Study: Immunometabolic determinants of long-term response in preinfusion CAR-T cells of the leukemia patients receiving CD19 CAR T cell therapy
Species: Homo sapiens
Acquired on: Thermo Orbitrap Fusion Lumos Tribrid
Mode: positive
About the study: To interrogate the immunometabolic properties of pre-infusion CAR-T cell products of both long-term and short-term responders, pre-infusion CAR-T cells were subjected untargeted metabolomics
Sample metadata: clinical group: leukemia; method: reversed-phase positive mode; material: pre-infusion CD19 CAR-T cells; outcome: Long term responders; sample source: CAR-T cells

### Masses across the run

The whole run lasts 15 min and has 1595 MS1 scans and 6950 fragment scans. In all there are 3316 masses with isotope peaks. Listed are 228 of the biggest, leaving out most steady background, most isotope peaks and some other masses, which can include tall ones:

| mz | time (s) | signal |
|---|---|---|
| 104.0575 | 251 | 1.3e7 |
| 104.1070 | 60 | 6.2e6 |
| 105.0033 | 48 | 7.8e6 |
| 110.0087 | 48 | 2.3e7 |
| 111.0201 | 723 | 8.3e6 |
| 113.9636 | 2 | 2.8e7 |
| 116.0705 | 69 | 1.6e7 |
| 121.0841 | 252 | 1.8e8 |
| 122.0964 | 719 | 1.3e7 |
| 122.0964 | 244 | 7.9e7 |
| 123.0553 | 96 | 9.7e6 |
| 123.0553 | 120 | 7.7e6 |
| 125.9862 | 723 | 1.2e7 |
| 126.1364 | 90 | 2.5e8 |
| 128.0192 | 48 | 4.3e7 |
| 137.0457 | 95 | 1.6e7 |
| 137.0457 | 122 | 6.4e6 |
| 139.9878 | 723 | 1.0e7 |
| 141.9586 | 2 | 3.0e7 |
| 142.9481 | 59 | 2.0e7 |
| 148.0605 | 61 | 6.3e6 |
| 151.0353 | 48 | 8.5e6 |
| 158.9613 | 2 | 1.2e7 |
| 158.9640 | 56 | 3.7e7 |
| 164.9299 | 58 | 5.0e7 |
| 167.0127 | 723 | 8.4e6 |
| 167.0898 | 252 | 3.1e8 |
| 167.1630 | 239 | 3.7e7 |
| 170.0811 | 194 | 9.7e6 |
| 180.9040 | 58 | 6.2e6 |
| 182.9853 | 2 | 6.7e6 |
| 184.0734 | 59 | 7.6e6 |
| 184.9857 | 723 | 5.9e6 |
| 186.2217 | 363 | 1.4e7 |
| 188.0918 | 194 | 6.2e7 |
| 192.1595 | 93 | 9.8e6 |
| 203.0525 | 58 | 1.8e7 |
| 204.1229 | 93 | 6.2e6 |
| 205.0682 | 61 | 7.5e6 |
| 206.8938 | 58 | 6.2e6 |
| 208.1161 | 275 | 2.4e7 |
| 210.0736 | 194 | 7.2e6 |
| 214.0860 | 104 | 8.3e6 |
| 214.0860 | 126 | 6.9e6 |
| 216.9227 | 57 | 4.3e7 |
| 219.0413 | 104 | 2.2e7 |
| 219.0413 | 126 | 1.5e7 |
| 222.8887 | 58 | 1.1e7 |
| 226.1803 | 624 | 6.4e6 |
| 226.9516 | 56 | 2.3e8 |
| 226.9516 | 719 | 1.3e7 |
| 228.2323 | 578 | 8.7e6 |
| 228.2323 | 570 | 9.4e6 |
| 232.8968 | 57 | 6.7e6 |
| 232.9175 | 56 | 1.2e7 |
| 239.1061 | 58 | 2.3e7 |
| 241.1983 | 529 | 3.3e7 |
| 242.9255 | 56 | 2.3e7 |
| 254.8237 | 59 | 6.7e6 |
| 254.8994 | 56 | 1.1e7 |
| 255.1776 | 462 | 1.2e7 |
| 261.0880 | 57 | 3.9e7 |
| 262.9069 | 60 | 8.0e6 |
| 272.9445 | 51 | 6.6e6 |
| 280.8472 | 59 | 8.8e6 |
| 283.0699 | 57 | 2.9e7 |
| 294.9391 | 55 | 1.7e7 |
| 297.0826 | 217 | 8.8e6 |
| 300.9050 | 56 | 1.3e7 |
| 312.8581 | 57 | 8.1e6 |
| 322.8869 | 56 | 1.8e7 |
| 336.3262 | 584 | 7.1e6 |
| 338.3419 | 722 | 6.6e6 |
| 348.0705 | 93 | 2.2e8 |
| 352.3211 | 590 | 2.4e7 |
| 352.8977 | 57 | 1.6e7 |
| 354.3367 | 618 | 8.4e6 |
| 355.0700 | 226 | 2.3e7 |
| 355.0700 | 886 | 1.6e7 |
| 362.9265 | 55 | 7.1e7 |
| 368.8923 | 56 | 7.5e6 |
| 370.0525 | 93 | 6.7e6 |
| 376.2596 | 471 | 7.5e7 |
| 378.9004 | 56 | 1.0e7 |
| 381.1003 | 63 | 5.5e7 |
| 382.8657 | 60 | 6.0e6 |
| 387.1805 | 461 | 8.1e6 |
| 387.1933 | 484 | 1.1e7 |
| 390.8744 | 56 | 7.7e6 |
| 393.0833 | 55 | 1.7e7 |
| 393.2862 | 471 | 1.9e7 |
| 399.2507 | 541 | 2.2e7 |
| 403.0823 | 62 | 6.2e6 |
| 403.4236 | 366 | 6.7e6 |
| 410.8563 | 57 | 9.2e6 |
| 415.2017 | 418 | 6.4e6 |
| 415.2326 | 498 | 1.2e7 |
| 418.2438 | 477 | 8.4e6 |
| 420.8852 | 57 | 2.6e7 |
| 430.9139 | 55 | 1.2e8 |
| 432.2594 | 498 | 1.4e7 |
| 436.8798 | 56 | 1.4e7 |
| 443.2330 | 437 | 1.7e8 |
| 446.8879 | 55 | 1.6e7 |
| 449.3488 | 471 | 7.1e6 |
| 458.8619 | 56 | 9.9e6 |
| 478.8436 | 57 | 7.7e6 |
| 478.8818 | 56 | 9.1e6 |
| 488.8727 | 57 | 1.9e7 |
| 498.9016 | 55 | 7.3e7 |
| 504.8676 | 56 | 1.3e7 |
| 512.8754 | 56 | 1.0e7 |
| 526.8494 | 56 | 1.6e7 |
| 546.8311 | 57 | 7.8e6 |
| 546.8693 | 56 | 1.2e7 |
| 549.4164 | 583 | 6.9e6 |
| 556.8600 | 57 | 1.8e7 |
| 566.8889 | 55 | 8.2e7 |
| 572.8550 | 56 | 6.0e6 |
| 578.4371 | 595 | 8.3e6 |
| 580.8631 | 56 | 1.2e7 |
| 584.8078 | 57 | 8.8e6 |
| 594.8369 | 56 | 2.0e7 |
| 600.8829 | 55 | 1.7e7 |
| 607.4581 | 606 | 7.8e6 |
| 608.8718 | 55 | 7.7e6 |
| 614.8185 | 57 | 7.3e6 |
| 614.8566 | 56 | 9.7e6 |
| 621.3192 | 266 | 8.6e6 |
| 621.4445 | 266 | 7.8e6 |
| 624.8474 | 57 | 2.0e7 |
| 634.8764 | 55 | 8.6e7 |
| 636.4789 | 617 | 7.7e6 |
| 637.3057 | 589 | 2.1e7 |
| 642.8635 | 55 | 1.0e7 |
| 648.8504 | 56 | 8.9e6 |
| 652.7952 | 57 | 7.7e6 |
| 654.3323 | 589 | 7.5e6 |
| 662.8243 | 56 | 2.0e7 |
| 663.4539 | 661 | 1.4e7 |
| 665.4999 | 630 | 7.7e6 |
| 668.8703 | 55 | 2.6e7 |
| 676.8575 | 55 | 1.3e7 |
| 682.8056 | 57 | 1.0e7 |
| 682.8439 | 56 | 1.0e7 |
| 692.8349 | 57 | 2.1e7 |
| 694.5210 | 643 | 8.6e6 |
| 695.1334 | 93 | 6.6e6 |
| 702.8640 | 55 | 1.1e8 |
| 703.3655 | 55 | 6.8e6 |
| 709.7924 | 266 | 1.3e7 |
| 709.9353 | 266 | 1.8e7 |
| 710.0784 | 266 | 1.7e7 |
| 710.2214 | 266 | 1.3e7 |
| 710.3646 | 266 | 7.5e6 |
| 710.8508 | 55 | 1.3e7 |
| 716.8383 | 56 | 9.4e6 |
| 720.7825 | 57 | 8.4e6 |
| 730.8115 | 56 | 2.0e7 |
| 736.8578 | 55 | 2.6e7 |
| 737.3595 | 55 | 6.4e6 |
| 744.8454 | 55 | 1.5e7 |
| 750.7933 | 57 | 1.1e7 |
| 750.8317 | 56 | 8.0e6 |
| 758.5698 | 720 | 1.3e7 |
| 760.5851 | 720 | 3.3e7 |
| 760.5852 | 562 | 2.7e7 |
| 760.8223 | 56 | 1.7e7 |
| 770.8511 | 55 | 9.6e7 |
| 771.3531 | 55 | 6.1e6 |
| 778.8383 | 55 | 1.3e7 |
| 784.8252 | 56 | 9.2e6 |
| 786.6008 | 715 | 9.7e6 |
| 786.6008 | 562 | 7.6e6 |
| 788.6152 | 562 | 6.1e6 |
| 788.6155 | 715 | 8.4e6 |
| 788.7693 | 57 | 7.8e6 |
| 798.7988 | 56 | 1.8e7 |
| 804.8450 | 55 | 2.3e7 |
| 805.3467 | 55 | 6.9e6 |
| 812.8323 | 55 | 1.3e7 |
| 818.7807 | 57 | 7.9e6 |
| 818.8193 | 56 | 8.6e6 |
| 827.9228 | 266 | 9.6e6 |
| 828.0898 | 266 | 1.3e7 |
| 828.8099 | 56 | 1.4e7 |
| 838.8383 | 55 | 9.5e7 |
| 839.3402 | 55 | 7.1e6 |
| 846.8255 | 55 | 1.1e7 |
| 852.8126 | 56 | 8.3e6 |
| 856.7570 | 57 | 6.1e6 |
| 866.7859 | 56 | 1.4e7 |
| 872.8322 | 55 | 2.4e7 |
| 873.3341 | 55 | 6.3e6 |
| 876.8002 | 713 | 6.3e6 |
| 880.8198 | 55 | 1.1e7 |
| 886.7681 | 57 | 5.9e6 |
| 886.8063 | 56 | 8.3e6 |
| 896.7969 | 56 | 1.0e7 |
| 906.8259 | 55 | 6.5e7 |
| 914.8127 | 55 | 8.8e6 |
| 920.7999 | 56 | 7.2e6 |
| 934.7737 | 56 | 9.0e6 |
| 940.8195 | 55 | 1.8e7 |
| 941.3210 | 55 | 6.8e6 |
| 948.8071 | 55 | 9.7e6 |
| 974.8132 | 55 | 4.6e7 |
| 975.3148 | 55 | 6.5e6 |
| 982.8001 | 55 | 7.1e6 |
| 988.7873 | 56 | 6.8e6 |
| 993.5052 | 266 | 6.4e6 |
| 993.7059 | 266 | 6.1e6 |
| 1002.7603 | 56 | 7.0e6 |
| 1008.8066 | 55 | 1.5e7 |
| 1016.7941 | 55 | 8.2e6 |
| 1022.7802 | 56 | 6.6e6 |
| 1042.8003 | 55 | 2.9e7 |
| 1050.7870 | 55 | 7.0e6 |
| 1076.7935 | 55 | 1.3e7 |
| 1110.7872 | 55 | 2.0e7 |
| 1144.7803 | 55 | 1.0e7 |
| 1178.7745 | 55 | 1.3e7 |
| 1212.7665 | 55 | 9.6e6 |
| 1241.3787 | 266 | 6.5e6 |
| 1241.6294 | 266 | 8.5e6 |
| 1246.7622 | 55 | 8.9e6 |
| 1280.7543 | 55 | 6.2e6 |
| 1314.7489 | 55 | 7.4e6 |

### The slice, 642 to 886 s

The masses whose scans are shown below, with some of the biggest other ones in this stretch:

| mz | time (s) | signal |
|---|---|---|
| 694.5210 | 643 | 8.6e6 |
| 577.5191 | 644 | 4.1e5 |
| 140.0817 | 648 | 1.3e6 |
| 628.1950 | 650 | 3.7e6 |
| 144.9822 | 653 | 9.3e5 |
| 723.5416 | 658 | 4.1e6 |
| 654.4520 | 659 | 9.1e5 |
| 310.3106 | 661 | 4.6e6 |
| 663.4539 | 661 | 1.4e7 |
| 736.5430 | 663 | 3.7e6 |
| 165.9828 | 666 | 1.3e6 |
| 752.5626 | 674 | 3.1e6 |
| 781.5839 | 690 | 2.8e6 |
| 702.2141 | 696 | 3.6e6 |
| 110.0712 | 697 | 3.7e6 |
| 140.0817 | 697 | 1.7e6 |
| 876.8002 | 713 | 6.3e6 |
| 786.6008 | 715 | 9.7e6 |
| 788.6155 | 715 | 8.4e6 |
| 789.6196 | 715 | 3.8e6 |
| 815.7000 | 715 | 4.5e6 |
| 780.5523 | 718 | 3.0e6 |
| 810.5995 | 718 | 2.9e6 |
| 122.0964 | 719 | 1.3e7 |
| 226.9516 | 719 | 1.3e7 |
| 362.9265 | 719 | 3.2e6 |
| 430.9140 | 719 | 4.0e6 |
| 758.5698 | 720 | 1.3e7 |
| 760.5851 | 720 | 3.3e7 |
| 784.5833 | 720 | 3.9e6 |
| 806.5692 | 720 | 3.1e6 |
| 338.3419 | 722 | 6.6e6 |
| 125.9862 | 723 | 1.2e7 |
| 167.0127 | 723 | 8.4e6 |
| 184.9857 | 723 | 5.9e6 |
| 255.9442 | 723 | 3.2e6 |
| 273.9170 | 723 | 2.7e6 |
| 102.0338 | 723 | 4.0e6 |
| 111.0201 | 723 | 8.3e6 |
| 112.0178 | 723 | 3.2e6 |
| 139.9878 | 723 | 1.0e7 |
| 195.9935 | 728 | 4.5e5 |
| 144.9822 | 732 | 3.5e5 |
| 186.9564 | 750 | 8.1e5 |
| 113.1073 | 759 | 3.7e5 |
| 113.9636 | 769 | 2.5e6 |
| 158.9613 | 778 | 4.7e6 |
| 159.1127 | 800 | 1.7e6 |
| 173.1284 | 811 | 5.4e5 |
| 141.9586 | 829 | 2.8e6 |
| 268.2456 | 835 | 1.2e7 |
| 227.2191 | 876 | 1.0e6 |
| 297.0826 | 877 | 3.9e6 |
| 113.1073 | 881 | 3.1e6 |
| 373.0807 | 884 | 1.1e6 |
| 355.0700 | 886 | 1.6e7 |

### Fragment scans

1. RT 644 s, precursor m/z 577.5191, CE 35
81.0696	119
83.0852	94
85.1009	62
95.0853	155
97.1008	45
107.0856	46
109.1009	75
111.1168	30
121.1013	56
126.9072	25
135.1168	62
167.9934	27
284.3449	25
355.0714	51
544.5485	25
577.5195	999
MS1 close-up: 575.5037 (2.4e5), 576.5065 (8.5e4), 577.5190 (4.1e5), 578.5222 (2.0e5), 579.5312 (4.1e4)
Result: Likely formula C37H70O5 ([M+H-H2O]+, ion C37H69O4+).
Peak formulas, by exact mass: 577.5195 C37H69O4+ precursor; 135.1168 C10H15+; 121.1013 C9H13+; 111.1168 C8H15+; 109.1009 C8H13+; 107.0856 C8H11+; 97.1008 C7H13+; 95.0853 C7H11+; 85.1009 C6H13+; 83.0852 C6H11+; 81.0696 C6H9+

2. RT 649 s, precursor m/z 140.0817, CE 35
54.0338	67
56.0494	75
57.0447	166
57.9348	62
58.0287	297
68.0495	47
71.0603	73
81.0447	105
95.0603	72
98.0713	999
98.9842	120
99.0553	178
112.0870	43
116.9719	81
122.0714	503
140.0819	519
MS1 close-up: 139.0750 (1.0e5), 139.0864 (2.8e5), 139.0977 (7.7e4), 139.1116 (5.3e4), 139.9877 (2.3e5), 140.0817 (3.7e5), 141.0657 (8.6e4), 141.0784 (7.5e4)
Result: Likely formula C6H9N3O ([M+H]+, ion C6H10N3O+). The spectrum may be mixed.
Peak formulas, by exact mass: 140.0819 C6H10N3O+ precursor; 122.0714 C6H8N3+; 112.0870 C5H10N3+; 99.0553 C4H7N2O+; 98.0713 C4H8N3+; 95.0603 C5H7N2+; 81.0447 C4H5N2+; 71.0603 C3H7N2+; 68.0495 C4H6N+; 58.0287 C2H4NO+; 57.0447 C2H5N2+; 56.0494 C3H6N+; 54.0338 C3H4N+

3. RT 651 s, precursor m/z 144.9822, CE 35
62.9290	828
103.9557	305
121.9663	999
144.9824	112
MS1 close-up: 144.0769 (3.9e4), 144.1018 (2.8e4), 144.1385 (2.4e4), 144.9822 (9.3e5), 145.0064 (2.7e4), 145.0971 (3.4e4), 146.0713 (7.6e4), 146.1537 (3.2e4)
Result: Reads as inorganic or metal-containing ion. A better scan would help confirm this.

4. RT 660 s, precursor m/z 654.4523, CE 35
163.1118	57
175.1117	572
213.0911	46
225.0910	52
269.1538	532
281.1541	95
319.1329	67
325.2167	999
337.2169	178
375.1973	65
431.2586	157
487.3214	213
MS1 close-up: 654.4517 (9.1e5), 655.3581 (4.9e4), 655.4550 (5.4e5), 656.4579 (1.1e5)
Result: [M+NH4]+ of C43H56O4; a weak lead is CC(C)(C)c1ccc(O)c(Cc2cc(C(C)(C)C)cc(Cc3cc(C(C)(C)C)cc(Cc4cc(C(C)(C)C)ccc4O)c3O)c2O)c1 or something close to it. Class: Benzene and substituted derivatives.
Structure candidates for C43H56O4 [M+NH4]+, most likely first: 15% CC(C)(C)c1ccc(O)c(Cc2cc(C(C)(C)C)cc(Cc3cc(C(C)(C)C)cc(Cc4cc(C(C)(C)C)ccc4O)c3O)c2O)c1; 6% CC(C)(C)c1cc(Cc2ccc(O)c(C(C)(C)C)c2)c(O)c(Cc2cc(C(C)(C)C)cc(Cc3ccc(O)c(C(C)(C)C)c3)c2O)c1; 4% CC(C)(C)c1cc(C(c2ccc(O)c(C(C)(C)C)c2)C(C)(c2ccc(O)c(C(C)(C)C)c2)c2ccc(O)c(C(C)(C)C)c2)ccc1O; 75% not listed
Peak formulas, by exact mass: 487.3214 C33H43O3+; 431.2586 C29H35O3+; 337.2169 C23H29O2+; 325.2167 C22H29O2+; 319.1329 C21H19O3+; 281.1541 C19H21O2+; 269.1538 C18H21O2+; 225.0910 C15H13O2+; 213.0911 C14H13O2+; 175.1117 C12H15O+; 163.1118 C11H15O+

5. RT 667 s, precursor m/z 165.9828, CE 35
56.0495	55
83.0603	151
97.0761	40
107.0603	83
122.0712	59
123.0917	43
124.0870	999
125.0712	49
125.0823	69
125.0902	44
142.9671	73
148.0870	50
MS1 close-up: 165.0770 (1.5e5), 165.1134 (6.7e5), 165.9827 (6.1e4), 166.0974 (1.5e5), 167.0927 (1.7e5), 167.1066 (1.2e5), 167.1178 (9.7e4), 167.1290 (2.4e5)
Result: No confident formula. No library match. The spectrum may be mixed.

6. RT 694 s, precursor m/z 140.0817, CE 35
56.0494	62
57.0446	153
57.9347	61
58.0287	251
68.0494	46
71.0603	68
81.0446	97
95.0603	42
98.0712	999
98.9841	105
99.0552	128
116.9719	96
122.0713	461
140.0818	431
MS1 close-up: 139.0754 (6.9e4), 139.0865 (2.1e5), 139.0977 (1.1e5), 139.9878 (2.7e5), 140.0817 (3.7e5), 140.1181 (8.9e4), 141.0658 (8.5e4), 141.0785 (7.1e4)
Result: Likely formula C6H9N3O ([M+H]+, ion C6H10N3O+). The spectrum may be mixed.
Peak formulas, by exact mass: 140.0818 C6H10N3O+ precursor; 122.0713 C6H8N3+; 99.0552 C4H7N2O+; 98.0712 C4H8N3+; 95.0603 C5H7N2+; 81.0446 C4H5N2+; 71.0603 C3H7N2+; 68.0494 C4H6N+; 58.0287 C2H4NO+; 57.0446 C2H5N2+; 56.0494 C3H6N+

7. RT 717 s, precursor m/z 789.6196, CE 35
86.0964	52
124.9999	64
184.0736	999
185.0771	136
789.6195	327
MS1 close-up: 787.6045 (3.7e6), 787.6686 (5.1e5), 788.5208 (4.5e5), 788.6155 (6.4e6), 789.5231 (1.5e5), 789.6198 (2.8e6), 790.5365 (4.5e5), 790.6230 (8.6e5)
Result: [M+H]+ of PC 36:1, C44H86NO8P. The selected precursor is its M+1 isotope peak.

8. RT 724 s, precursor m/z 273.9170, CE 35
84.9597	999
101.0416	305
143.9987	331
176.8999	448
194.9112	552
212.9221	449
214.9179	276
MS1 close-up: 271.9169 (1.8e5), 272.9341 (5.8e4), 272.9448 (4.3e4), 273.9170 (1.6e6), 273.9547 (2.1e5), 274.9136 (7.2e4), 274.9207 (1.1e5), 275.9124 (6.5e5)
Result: Reads as inorganic or metal-containing ion.

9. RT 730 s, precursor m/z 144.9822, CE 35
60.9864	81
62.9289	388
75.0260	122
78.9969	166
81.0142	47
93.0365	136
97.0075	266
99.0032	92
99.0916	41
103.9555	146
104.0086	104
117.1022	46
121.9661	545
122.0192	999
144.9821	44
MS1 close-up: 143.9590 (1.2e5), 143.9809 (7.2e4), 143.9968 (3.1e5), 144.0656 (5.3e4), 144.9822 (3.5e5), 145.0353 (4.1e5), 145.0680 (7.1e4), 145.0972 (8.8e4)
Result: Reads as inorganic or metal-containing ion. The spectrum may be mixed.

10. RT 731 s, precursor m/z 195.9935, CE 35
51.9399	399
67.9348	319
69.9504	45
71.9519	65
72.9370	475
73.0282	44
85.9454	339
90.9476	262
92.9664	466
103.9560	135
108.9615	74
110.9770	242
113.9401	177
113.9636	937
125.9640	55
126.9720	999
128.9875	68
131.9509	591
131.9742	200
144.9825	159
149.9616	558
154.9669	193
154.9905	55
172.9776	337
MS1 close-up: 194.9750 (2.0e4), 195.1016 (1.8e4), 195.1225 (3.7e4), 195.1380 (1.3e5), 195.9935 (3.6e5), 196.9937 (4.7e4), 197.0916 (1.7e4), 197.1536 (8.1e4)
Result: Reads as inorganic or metal-containing ion.

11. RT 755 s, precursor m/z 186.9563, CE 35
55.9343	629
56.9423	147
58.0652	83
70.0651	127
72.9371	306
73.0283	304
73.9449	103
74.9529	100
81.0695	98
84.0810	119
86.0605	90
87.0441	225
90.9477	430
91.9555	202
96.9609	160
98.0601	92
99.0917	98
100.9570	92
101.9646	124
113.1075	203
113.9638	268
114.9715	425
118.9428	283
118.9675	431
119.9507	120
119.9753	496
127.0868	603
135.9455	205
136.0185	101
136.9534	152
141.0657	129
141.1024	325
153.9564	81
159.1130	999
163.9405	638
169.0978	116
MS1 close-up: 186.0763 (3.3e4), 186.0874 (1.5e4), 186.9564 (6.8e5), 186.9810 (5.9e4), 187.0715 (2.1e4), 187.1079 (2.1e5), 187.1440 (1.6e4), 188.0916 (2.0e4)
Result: Reads as inorganic or metal-containing ion.

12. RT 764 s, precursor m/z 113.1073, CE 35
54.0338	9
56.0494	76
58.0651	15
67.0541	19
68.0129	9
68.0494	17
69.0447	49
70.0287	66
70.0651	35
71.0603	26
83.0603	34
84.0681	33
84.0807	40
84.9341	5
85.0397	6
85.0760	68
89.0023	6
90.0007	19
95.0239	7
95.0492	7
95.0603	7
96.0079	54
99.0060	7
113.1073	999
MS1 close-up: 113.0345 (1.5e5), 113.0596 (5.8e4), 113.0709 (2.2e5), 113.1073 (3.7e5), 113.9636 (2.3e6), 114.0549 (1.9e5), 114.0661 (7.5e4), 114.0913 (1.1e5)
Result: [M+H]+ of C6H12N2; a weak lead is 1,4-Diazabicyclo[2.2.2]octane, C1CN2CCN1CC2 or something close to it. The spectrum may be mixed.
Structure candidates for C6H12N2 [M+H]+, most likely first: 37% 1,4-Diazabicyclo[2.2.2]octane, C1CN2CCN1CC2; 63% not listed
Peak formulas, by exact mass: 113.1073 C6H13N2+ precursor; 85.0760 C4H9N2+; 84.0807 C5H10N+; 83.0603 C4H7N2+; 71.0603 C3H7N2+; 70.0651 C4H8N+; 69.0447 C3H5N2+; 68.0494 C4H6N+; 67.0541 C5H7+; 58.0651 C3H8N+; 56.0494 C3H6N+; 54.0338 C3H4N+

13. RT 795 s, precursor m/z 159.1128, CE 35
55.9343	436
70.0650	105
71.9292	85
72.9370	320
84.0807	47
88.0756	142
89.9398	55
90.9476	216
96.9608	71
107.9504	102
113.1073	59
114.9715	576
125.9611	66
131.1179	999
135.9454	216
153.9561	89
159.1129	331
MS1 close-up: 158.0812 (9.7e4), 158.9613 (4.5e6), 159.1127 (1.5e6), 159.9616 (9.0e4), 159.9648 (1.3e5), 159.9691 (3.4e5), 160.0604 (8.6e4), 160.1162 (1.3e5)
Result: [M+H]+ of C7H14N2O2; a weak lead is 4-(2-hydroxyethyl)piperazine-1-carbaldehyde, O=CN1CCN(CCO)CC1 or something close to it. Much of the strong signal is not assigned to this ion. The spectrum may be mixed.

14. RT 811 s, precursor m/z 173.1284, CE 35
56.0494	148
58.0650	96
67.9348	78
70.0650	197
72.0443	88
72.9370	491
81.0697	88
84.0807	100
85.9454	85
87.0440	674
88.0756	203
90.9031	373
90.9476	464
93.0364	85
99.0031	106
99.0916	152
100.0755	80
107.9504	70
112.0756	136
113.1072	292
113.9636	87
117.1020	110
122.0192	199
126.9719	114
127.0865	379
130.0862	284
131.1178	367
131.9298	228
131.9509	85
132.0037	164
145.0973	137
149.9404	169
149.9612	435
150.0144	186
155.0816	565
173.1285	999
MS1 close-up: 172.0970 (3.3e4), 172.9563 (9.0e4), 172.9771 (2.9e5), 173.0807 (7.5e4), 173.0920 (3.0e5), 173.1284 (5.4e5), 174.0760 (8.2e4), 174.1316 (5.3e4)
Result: Composition C8H17N2O2+; not identified further. A better scan would help confirm this. The spectrum may be mixed.

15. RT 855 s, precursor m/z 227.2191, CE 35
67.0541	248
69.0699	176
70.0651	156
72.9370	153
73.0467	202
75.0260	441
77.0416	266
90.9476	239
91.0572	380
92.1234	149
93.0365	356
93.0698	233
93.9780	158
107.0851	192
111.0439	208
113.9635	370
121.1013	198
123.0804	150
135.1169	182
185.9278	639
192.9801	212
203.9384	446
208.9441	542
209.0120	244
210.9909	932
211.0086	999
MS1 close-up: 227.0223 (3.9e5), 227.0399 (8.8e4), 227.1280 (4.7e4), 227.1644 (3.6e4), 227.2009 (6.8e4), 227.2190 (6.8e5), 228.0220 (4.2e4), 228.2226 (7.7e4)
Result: No confident formula. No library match.

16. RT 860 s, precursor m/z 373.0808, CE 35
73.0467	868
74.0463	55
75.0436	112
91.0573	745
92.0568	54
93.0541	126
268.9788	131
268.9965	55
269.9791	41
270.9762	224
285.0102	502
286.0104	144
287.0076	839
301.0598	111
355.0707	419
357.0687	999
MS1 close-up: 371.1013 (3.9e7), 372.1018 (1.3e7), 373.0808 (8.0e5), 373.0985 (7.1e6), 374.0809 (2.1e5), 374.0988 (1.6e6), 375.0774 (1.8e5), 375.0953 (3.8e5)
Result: Reads as siloxane background ion. The spectrum may be mixed.

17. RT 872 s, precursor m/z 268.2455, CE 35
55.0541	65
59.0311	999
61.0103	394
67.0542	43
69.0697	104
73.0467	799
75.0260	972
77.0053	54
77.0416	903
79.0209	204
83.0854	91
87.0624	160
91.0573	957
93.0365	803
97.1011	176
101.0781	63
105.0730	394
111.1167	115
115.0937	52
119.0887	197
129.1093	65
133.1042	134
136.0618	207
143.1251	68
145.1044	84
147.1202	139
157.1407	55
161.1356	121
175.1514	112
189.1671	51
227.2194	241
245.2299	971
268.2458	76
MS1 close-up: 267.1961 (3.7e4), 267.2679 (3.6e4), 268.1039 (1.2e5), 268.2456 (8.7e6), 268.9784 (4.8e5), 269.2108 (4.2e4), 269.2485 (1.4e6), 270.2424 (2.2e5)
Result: Low-mass fragments fit 55.0541 C4H7+. No confident formula. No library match.

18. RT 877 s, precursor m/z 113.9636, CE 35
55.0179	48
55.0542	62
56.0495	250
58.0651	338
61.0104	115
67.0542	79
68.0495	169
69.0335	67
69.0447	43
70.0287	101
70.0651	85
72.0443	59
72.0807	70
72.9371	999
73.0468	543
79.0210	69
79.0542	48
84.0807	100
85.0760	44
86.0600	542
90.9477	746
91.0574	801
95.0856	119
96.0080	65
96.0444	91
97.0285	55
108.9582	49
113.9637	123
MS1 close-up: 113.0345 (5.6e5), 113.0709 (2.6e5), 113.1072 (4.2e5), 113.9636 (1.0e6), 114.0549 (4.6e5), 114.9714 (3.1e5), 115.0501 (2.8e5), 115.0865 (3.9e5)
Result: No confident formula. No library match.

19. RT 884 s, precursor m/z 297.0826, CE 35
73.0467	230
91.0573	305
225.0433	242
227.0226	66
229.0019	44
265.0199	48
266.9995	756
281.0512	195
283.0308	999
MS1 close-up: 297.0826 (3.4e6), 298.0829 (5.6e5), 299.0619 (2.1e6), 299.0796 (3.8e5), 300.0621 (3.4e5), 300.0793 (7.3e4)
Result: Reads as siloxane background ion.

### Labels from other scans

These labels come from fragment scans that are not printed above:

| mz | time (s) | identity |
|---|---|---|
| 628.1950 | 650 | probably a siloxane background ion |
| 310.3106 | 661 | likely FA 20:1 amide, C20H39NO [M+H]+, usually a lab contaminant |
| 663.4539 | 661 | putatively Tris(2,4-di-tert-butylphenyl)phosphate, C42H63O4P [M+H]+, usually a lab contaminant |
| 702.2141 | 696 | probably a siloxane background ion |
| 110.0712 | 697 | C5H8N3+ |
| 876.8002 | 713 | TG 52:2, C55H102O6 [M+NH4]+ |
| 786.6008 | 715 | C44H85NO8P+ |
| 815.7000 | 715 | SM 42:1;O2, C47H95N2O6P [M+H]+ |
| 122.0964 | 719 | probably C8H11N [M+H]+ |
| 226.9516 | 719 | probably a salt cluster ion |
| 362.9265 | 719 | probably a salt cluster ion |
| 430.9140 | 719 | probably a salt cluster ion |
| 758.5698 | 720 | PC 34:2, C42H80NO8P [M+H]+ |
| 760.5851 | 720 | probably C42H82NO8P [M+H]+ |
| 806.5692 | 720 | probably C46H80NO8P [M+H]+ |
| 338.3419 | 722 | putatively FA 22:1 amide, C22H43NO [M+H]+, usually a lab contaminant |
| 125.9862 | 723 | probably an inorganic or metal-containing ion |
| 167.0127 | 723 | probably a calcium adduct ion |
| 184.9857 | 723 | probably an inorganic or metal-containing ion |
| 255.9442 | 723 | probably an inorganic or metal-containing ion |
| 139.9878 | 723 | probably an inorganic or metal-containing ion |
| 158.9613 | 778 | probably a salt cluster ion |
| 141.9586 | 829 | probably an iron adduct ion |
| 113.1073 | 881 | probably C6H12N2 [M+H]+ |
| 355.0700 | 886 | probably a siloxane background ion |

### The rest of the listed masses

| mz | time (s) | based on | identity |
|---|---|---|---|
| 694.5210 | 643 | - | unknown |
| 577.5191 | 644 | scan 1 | probably C37H70O5 [M+H-H2O]+ |
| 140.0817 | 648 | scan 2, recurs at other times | probably C6H9N3O [M+H]+ (the spectrum may be mixed) (perhaps background, or a peak's tail) |
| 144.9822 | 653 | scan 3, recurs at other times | probably an inorganic or metal-containing ion (perhaps background, or a peak's tail) |
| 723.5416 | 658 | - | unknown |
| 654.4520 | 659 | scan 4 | tentatively CC(C)(C)c1ccc(O)c(Cc2cc(C(C)(C)C)cc(Cc3cc(C(C)(C)C)cc(Cc4cc(C(C)(C)C)ccc4O)c3O)c2O)c1 or an isomer, C43H56O4 [M+NH4]+, usually a lab contaminant |
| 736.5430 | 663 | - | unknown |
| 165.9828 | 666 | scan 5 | unknown |
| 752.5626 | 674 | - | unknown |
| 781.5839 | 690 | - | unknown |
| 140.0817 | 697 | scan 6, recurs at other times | probably C6H9N3O [M+H]+ (the spectrum may be mixed) (perhaps background, or a peak's tail) |
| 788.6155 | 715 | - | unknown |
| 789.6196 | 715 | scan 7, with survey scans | probably an isotope peak of 788.6155 |
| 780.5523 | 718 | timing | probably [M+Na]+ of the molecule that gives 758.5698 (PC 34:2) |
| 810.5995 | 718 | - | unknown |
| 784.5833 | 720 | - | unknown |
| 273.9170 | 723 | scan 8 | probably an inorganic or metal-containing ion |
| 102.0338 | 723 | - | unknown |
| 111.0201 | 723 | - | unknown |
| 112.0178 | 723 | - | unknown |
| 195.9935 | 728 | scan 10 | probably an inorganic or metal-containing ion |
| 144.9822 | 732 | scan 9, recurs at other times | probably an inorganic or metal-containing ion (perhaps background, or a peak's tail) |
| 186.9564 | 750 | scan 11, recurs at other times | probably an inorganic or metal-containing ion (perhaps background, or a peak's tail) |
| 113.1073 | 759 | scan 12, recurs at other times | tentatively 1,4-Diazabicyclo[2.2.2]octane or an isomer, C6H12N2 [M+H]+ (the spectrum may be mixed), usually a lab contaminant (perhaps background, or a peak's tail) |
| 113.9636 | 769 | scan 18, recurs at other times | unknown (perhaps background, or a peak's tail) |
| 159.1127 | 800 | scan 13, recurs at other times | tentatively 4-(2-hydroxyethyl)piperazine-1-carbaldehyde or an isomer, C7H14N2O2 [M+H]+ (the spectrum may be mixed), usually a lab contaminant (perhaps background, or a peak's tail) |
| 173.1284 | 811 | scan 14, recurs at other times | probably C8H17N2O2+ (the spectrum may be mixed) (perhaps background, or a peak's tail) |
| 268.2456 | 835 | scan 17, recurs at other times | unknown (perhaps background, or a peak's tail) |
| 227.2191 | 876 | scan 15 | unknown |
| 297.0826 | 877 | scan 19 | probably a siloxane background ion |
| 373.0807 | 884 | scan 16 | probably a siloxane background ion |

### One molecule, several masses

- At 720 s, 2 masses probably come from one molecule, PC 34:2 (C42H80NO8P): 758.5698 [M+H]+ and 780.5523 [M+Na]+.